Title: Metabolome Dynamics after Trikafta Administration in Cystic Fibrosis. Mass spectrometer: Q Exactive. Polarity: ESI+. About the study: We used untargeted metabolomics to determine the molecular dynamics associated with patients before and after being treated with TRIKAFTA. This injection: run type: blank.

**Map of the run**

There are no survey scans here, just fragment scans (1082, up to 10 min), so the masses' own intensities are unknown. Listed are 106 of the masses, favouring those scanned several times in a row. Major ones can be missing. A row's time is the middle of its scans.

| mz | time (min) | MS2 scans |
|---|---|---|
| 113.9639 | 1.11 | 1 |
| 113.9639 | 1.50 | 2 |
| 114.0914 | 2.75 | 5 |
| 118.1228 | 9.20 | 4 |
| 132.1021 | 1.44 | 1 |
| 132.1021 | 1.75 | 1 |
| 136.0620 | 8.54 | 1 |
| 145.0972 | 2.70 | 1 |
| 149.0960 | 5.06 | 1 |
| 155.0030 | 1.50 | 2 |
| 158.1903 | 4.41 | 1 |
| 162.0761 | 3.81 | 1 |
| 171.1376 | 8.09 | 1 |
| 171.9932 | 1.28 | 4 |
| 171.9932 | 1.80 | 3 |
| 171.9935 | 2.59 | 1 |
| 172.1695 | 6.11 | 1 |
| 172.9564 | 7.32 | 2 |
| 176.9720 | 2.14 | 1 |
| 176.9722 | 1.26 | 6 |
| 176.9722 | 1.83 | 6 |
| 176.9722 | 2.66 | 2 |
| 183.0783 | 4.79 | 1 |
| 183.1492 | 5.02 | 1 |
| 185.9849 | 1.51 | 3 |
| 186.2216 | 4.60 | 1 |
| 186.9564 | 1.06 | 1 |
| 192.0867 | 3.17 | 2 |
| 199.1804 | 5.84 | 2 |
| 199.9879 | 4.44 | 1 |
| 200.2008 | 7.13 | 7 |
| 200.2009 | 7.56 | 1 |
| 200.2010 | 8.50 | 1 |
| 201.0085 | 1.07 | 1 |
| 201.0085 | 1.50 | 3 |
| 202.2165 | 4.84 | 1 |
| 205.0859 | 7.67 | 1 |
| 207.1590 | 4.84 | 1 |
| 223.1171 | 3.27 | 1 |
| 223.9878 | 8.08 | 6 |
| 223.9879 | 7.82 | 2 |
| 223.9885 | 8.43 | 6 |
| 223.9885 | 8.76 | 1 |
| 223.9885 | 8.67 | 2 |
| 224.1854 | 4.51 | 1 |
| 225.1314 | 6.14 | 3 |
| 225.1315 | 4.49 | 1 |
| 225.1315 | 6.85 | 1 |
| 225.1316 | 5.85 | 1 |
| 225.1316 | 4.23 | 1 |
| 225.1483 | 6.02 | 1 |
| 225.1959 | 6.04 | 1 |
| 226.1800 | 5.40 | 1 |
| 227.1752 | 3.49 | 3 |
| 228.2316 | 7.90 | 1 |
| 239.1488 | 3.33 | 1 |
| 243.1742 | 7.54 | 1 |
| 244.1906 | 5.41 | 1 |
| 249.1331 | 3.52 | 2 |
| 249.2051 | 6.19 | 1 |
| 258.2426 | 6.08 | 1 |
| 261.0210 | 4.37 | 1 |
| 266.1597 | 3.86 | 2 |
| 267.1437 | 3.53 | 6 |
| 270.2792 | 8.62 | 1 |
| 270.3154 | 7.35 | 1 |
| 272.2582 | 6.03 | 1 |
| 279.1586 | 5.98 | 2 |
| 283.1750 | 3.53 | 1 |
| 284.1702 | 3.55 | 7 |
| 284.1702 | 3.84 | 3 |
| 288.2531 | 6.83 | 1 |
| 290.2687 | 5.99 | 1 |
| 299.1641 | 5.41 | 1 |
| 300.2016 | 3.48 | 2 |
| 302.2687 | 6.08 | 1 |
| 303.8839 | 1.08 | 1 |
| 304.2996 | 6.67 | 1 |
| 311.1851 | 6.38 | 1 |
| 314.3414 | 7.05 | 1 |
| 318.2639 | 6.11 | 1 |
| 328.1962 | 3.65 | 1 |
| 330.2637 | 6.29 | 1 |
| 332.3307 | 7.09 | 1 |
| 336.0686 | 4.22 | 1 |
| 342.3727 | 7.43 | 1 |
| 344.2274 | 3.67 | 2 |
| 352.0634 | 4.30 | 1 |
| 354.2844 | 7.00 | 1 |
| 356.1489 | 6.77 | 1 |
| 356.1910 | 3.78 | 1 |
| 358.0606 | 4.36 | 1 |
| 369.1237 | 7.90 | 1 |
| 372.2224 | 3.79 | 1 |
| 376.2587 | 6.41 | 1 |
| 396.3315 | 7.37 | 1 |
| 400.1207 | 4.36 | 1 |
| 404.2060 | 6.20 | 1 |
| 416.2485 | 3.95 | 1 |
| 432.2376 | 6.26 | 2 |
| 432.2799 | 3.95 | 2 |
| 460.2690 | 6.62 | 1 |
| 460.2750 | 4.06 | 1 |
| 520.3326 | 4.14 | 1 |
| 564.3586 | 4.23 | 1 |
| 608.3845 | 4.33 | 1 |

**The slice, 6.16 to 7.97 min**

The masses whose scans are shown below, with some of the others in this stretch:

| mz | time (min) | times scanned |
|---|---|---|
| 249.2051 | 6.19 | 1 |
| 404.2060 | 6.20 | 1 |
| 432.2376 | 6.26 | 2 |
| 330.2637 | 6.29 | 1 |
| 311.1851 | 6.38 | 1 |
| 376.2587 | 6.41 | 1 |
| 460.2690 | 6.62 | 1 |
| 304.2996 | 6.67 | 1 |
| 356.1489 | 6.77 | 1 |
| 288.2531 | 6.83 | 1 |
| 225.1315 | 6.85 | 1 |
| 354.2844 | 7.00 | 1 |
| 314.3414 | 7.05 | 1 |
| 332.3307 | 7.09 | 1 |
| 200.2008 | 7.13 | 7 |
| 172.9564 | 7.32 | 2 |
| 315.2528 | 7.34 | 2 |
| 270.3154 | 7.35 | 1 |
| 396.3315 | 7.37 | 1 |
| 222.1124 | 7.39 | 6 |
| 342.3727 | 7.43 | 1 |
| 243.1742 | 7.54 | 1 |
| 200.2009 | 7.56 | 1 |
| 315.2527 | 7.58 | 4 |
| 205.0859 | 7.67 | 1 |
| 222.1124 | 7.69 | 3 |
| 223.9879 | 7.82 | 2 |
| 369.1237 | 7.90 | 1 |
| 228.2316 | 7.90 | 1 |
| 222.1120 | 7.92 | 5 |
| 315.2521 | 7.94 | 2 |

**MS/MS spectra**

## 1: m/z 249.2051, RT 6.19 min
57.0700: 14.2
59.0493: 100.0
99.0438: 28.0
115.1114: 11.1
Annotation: C13H29O4+; most likely C13H28O4 as [M+H]+. No structure assigned. (p = 0.84). Class: Organooxygen compounds. This scan alone may not settle the call.
Candidates for C13H28O4 [M+H]+, with the chance of each:
Tri(propylene glycol) butyl ether, CCCCOCC(C)OCC(C)OCC(C)O, p=9%
2-[2-(2-butoxypropoxy)propoxy]propan-1-ol, CCCCOC(C)COC(C)COC(C)CO, p=3%
3-[3-(3-butoxypropoxy)propoxy]propan-1-ol, CCCCOCCCOCCCOCCCO, p=3%
other, p=85%
Peak assignments:
m/z 57.0700 C4H9+
m/z 59.0493 C3H7O+
m/z 99.0438 C5H7O2+
m/z 115.1114 C7H15O+

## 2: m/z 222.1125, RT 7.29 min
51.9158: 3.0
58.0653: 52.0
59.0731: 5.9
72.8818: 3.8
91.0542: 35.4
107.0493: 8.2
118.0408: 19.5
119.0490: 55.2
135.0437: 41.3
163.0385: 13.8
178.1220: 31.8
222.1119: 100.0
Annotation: Ion formula C12H16NO3+; adduct and structure open. (p = 1.00).
Peak assignments:
m/z 58.0653 C3H8N+
m/z 91.0542 C7H7+
m/z 107.0493 C7H7O+
m/z 118.0408 C8H6O+•
m/z 119.0490 C8H7O+
m/z 135.0437 C8H7O2+ (C4H9NO lost)
m/z 163.0385 C9H7O3+ (C3H9N lost)
m/z 178.1220 C11H16NO+ (CO2 lost)
m/z 222.1119 precursor

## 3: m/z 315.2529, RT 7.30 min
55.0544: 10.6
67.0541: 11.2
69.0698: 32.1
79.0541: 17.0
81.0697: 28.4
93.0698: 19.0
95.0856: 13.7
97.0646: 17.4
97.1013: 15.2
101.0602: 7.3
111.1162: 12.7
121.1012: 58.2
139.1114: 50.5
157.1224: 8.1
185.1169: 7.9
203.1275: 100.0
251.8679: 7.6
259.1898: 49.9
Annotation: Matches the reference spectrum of Dibutyl sebacate. Formula C18H34O4, ion [M+H]+, structure CCCCOC(=O)CCCCCCCCC(=O)OCCCC. Belongs to Lipids and lipid-like molecules > Fatty Acyls.
Peak assignments:
m/z 55.0544 C4H7+
m/z 67.0541 C5H7+
m/z 69.0698 C5H9+
m/z 79.0541 C6H7+
m/z 81.0697 C6H9+
m/z 93.0698 C7H9+
m/z 95.0856 C7H11+
m/z 97.0646 C6H9O+
m/z 97.1013 C7H13+
m/z 111.1162 C8H15+
m/z 121.1012 C9H13+
m/z 139.1114 C9H15O+
m/z 157.1224 C9H17O2+ (piece *CCCCC(=O)OCCCC)
m/z 185.1169 C10H17O3+
m/z 203.1275 C10H19O4+
m/z 259.1898 C14H27O4+ (piece *OC(=O)CCCCCCCCC(=O)OCCCC)

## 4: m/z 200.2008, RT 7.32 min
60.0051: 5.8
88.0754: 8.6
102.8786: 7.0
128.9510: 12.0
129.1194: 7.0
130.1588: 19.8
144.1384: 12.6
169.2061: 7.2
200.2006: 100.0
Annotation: C12H26NO+; most likely C12H25NO as [M+H]+. No structure assigned. (p = 0.99).
Candidates for C12H25NO [M+H]+, with the chance of each:
Dodecanamide, CCCCCCCCCCCC(N)=O, p=44%
N-(6-methylheptyl)butanamide, CCCC(=O)NCCCCCC(C)C, p=3%
other, p=53%
Peak assignments:
m/z 88.0754 C4H10NO+
m/z 130.1588 C8H20N+ (C4H6O lost)
m/z 144.1384 C8H18NO+ (C4H8 lost)
m/z 200.2006 precursor

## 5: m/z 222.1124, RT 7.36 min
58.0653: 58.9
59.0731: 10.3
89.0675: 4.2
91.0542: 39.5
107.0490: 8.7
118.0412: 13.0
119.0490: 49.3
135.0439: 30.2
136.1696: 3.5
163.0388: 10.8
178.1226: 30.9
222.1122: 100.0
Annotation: Ion formula C12H16NO3+; adduct and structure open. (p = 1.00).
Peak assignments:
m/z 58.0653 C3H8N+
m/z 91.0542 C7H7+
m/z 107.0490 C7H7O+
m/z 118.0412 C8H6O+•
m/z 119.0490 C8H7O+
m/z 135.0439 C8H7O2+ (C4H9NO lost)
m/z 163.0388 C9H7O3+ (C3H9N lost)
m/z 178.1226 C11H16NO+ (CO2 lost)
m/z 222.1122 precursor

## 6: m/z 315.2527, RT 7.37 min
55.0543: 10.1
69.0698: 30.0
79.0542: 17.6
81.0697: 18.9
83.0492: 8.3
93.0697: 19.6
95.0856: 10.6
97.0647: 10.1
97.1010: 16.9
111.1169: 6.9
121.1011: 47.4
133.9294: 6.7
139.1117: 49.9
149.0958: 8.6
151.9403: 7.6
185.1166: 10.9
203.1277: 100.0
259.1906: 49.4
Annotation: Level 2: Dibutyl sebacate | C18H34O4 | [M+H]+ | CCCCOC(=O)CCCCCCCCC(=O)OCCCC. Compound class: Fatty Acyls.
Peak assignments:
m/z 55.0543 C4H7+
m/z 69.0698 C5H9+
m/z 79.0542 C6H7+
m/z 81.0697 C6H9+
m/z 83.0492 C5H7O+
m/z 93.0697 C7H9+
m/z 95.0856 C7H11+
m/z 97.0647 C6H9O+
m/z 97.1010 C7H13+
m/z 111.1169 C8H15+
m/z 121.1011 C9H13+
m/z 139.1117 C9H15O+
m/z 149.0958 C10H13O+
m/z 185.1166 C10H17O3+
m/z 203.1277 C10H19O4+
m/z 259.1906 C14H27O4+ (piece *OC(=O)CCCCCCCCC(=O)OCCCC)

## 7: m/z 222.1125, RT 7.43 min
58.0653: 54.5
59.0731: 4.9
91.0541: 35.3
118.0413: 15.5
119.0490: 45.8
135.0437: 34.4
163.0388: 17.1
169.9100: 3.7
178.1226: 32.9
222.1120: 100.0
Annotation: Ion formula C12H16NO3+; adduct and structure open. (p = 1.00).
Peak assignments:
m/z 58.0653 C3H8N+
m/z 91.0541 C7H7+
m/z 118.0413 C8H6O+•
m/z 119.0490 C8H7O+
m/z 135.0437 C8H7O2+ (C4H9NO lost)
m/z 163.0388 C9H7O3+ (C3H9N lost)
m/z 178.1226 C11H16NO+ (CO2 lost)
m/z 222.1120 precursor

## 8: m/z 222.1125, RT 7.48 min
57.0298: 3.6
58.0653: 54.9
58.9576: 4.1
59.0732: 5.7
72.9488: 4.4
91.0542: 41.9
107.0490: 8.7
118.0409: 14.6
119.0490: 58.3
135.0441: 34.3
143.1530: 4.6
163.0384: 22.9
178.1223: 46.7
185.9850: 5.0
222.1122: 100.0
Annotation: Ion formula C12H16NO3+; adduct and structure open. (p = 1.00).
Peak assignments:
m/z 58.0653 C3H8N+
m/z 91.0542 C7H7+
m/z 107.0490 C7H7O+
m/z 118.0409 C8H6O+•
m/z 119.0490 C8H7O+
m/z 135.0441 C8H7O2+ (C4H9NO lost)
m/z 163.0384 C9H7O3+ (C3H9N lost)
m/z 178.1223 C11H16NO+ (CO2 lost)
m/z 222.1122 precursor

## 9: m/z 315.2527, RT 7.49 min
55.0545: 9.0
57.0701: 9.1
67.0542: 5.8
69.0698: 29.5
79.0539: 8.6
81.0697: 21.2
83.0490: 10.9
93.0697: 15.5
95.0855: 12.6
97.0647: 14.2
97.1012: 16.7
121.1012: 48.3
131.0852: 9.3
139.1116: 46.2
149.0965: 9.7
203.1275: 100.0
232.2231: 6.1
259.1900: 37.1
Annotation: Putatively Dibutyl sebacate (C18H34O4, [M+H]+): CCCCOC(=O)CCCCCCCCC(=O)OCCCC. Belongs to Fatty Acyls.
Peak assignments:
m/z 55.0545 C4H7+
m/z 57.0701 C4H9+ (piece *CCCC)
m/z 67.0542 C5H7+
m/z 69.0698 C5H9+
m/z 79.0539 C6H7+
m/z 81.0697 C6H9+
m/z 83.0490 C5H7O+
m/z 93.0697 C7H9+
m/z 95.0855 C7H11+
m/z 97.0647 C6H9O+
m/z 97.1012 C7H13+
m/z 121.1012 C9H13+
m/z 131.0852 C10H11+
m/z 139.1116 C9H15O+
m/z 149.0965 C10H13O+
m/z 203.1275 C10H19O4+
m/z 259.1900 C14H27O4+ (piece *OC(=O)CCCCCCCCC(=O)OCCCC)

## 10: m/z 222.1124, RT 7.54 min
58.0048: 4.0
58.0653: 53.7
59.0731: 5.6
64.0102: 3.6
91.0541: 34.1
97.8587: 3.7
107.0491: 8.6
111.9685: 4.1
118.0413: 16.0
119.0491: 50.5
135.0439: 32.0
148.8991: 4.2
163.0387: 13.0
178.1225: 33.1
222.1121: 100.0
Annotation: Ion formula C12H16NO3+; adduct and structure open. (p = 1.00).
Peak assignments:
m/z 58.0653 C3H8N+
m/z 91.0541 C7H7+
m/z 107.0491 C7H7O+
m/z 118.0413 C8H6O+•
m/z 119.0491 C8H7O+
m/z 135.0439 C8H7O2+ (C4H9NO lost)
m/z 163.0387 C9H7O3+ (C3H9N lost)
m/z 178.1225 C11H16NO+ (CO2 lost)
m/z 222.1121 precursor

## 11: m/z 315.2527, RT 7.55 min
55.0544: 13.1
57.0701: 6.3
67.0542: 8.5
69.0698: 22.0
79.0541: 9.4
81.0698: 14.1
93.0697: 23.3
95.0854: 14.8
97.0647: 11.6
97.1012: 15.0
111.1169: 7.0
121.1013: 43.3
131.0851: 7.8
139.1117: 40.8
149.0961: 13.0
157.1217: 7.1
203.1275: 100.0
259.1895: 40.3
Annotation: C18H34O4, seen as [M+H]+. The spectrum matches Dibutyl sebacate, O=C(CCCCCCCCC(=O)OCCCC)OCCCC (MSI level 2). (Lipids and lipid-like molecules > Fatty Acyls).
Peak assignments:
m/z 55.0544 C4H7+
m/z 57.0701 C4H9+ (piece *CCCC)
m/z 67.0542 C5H7+
m/z 69.0698 C5H9+
m/z 79.0541 C6H7+
m/z 81.0698 C6H9+
m/z 93.0697 C7H9+
m/z 95.0854 C7H11+
m/z 97.0647 C6H9O+
m/z 97.1012 C7H13+
m/z 111.1169 C8H15+
m/z 121.1013 C9H13+
m/z 131.0851 C10H11+
m/z 139.1117 C9H15O+
m/z 149.0961 C10H13O+
m/z 157.1217 C9H17O2+ (piece *CCCCC(=O)OCCCC)
m/z 203.1275 C10H19O4+
m/z 259.1895 C14H27O4+ (piece *OC(=O)CCCCCCCCC(=O)OCCCC)

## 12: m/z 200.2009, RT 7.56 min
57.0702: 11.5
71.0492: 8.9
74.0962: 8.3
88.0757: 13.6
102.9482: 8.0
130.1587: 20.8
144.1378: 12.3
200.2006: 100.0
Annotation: C12H26NO+; most likely C12H25NO as [M+H]+. No structure assigned. (p = 0.98).
Candidates for C12H25NO [M+H]+, with the chance of each:
N,N-dibutylbutanamide, CCCCN(CCCC)C(=O)CCC, p=47%
other, p=53%
Peak assignments:
m/z 57.0702 C4H9+
m/z 71.0492 C4H7O+
m/z 74.0962 C4H12N+
m/z 88.0757 C4H10NO+
m/z 130.1587 C8H20N+ (C4H6O lost)
m/z 144.1378 C8H18NO+ (C4H8 lost)
m/z 200.2006 precursor

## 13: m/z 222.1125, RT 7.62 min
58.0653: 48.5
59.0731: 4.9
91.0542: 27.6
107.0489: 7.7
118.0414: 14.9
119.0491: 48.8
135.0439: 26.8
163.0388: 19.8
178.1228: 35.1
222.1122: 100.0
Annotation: Ion formula C12H16NO3+; adduct and structure open. (p = 1.00).
Peak assignments:
m/z 58.0653 C3H8N+
m/z 91.0542 C7H7+
m/z 107.0489 C7H7O+
m/z 118.0414 C8H6O+•
m/z 119.0491 C8H7O+
m/z 135.0439 C8H7O2+ (C4H9NO lost)
m/z 163.0388 C9H7O3+ (C3H9N lost)
m/z 178.1228 C11H16NO+ (CO2 lost)
m/z 222.1122 precursor

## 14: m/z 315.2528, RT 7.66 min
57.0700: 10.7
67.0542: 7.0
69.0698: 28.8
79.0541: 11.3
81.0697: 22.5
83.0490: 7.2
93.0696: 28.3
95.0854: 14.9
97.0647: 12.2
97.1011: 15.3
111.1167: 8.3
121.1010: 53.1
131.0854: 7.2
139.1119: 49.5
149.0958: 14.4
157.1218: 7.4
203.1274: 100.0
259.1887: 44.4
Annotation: Putatively Dibutyl sebacate (C18H34O4, [M+H]+): CCCCOC(=O)CCCCCCCCC(=O)OCCCC A positional isomer or stereoisomer could give the same spectrum. Compound class: Lipids and lipid-like molecules / Fatty Acyls.
Peak assignments:
m/z 57.0700 C4H9+ (piece *CCCC)
m/z 67.0542 C5H7+
m/z 69.0698 C5H9+
m/z 79.0541 C6H7+
m/z 81.0697 C6H9+
m/z 83.0490 C5H7O+
m/z 93.0696 C7H9+
m/z 95.0854 C7H11+
m/z 97.0647 C6H9O+
m/z 97.1011 C7H13+
m/z 111.1167 C8H15+
m/z 121.1010 C9H13+
m/z 131.0854 C10H11+
m/z 139.1119 C9H15O+
m/z 149.0958 C10H13O+
m/z 157.1218 C9H17O2+ (piece *CCCCC(=O)OCCCC)
m/z 203.1274 C10H19O4+

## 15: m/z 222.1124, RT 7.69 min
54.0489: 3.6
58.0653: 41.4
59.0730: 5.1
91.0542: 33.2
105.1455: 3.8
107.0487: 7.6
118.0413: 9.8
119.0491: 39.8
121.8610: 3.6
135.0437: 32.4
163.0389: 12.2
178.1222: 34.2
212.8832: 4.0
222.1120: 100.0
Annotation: Ion formula C12H16NO3+; adduct and structure open. (p = 1.00).
Peak assignments:
m/z 58.0653 C3H8N+
m/z 91.0542 C7H7+
m/z 107.0487 C7H7O+
m/z 118.0413 C8H6O+•
m/z 119.0491 C8H7O+
m/z 135.0437 C8H7O2+ (C4H9NO lost)
m/z 163.0389 C9H7O3+ (C3H9N lost)
m/z 178.1222 C11H16NO+ (CO2 lost)
m/z 222.1120 precursor

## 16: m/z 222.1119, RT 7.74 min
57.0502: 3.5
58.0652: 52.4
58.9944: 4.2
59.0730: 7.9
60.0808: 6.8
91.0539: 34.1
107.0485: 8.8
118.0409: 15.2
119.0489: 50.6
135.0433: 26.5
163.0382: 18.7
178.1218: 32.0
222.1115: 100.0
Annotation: Ion formula C12H16NO3+; adduct and structure open. (p = 1.00).
Peak assignments:
m/z 58.0652 C3H8N+
m/z 60.0808 C3H10N+
m/z 91.0539 C7H7+
m/z 107.0485 C7H7O+
m/z 118.0409 C8H6O+•
m/z 119.0489 C8H7O+
m/z 135.0433 C8H7O2+ (C4H9NO lost)
m/z 163.0382 C9H7O3+ (C3H9N lost)
m/z 178.1218 C11H16NO+ (CO2 lost)
m/z 222.1115 precursor

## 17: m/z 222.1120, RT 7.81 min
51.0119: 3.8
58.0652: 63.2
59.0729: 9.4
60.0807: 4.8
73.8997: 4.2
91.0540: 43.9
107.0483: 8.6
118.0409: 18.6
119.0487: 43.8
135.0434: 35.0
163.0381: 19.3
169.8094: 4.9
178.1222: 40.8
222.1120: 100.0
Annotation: Ion formula C12H16NO3+; adduct and structure open. (p = 1.00).
Peak assignments:
m/z 58.0652 C3H8N+
m/z 60.0807 C3H10N+
m/z 91.0540 C7H7+
m/z 107.0483 C7H7O+
m/z 118.0409 C8H6O+•
m/z 119.0487 C8H7O+
m/z 135.0434 C8H7O2+ (C4H9NO lost)
m/z 163.0381 C9H7O3+ (C3H9N lost)
m/z 178.1222 C11H16NO+ (CO2 lost)
m/z 222.1120 precursor

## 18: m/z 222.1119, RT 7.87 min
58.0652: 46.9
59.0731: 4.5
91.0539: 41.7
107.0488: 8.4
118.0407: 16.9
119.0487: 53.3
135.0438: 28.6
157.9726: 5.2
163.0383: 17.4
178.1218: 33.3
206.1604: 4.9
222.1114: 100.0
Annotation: Ion formula C12H16NO3+; adduct and structure open. (p = 1.00).
Peak assignments:
m/z 58.0652 C3H8N+
m/z 91.0539 C7H7+
m/z 107.0488 C7H7O+
m/z 118.0407 C8H6O+•
m/z 119.0487 C8H7O+
m/z 135.0438 C8H7O2+ (C4H9NO lost)
m/z 163.0383 C9H7O3+ (C3H9N lost)
m/z 178.1218 C11H16NO+ (CO2 lost)
m/z 222.1114 precursor

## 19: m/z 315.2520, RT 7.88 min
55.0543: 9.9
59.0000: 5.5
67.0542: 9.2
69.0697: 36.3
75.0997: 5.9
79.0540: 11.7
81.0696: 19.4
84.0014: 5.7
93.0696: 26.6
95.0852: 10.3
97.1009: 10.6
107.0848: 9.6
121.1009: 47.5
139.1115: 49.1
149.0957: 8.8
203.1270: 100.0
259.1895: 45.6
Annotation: Putatively Dibutyl sebacate (C18H34O4, [M+H]+): CCCCOC(=O)CCCCCCCCC(=O)OCCCC. (Fatty Acyls).
Peak assignments:
m/z 55.0543 C4H7+
m/z 67.0542 C5H7+
m/z 69.0697 C5H9+
m/z 79.0540 C6H7+
m/z 81.0696 C6H9+
m/z 93.0696 C7H9+
m/z 95.0852 C7H11+
m/z 97.1009 C7H13+
m/z 107.0848 C8H11+
m/z 121.1009 C9H13+
m/z 139.1115 C9H15O+
m/z 149.0957 C10H13O+
m/z 203.1270 C10H19O4+
m/z 259.1895 C14H27O4+ (piece *OC(=O)CCCCCCCCC(=O)OCCCC)

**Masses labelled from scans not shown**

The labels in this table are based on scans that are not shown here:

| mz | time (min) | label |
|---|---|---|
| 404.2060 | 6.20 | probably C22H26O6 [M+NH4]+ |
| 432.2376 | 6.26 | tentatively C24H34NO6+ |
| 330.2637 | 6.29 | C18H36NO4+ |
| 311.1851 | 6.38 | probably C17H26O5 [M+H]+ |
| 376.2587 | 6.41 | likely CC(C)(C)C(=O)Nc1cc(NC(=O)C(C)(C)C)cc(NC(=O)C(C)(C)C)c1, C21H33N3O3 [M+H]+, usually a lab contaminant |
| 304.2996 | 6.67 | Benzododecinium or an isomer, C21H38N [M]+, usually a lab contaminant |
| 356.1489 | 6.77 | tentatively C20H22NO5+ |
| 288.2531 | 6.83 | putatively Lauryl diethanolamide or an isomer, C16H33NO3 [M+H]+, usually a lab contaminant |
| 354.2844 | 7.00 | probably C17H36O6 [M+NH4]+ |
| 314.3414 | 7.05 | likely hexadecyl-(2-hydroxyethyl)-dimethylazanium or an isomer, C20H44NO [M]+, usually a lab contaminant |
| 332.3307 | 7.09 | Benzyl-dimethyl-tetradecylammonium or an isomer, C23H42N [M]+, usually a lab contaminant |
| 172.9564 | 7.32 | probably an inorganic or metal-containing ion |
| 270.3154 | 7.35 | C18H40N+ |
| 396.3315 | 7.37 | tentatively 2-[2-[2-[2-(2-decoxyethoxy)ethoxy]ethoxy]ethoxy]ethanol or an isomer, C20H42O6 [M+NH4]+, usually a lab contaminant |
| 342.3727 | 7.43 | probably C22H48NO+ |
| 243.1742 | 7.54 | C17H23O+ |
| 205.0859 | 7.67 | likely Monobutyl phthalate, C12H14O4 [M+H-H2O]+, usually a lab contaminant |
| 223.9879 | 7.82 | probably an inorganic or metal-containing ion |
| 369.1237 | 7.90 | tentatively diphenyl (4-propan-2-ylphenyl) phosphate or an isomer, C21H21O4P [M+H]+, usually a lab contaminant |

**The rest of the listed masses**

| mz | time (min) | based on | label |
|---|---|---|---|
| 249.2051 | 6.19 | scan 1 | probably C13H28O4 [M+H]+ |
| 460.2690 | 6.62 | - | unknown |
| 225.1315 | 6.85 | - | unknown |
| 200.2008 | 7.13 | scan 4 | probably C12H25NO [M+H]+ |
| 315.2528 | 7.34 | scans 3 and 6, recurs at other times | putatively Dibutyl sebacate, C18H34O4 [M+H]+, usually a lab contaminant (perhaps background, or a peak's tail) |
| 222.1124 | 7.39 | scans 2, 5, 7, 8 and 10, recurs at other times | C12H16NO3+ (perhaps background, or a peak's tail) |
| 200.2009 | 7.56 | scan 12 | probably C12H25NO [M+H]+ |
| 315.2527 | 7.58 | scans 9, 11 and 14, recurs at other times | putatively Dibutyl sebacate, C18H34O4 [M+H]+, usually a lab contaminant (perhaps background, or a peak's tail) |
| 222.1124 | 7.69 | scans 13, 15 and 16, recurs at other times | C12H16NO3+ (perhaps background, or a peak's tail) |
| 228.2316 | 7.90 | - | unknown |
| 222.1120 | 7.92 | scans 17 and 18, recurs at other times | C12H16NO3+ (perhaps background, or a peak's tail) |
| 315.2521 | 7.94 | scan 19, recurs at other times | putatively Dibutyl sebacate, C18H34O4 [M+H]+, usually a lab contaminant (perhaps background, or a peak's tail) |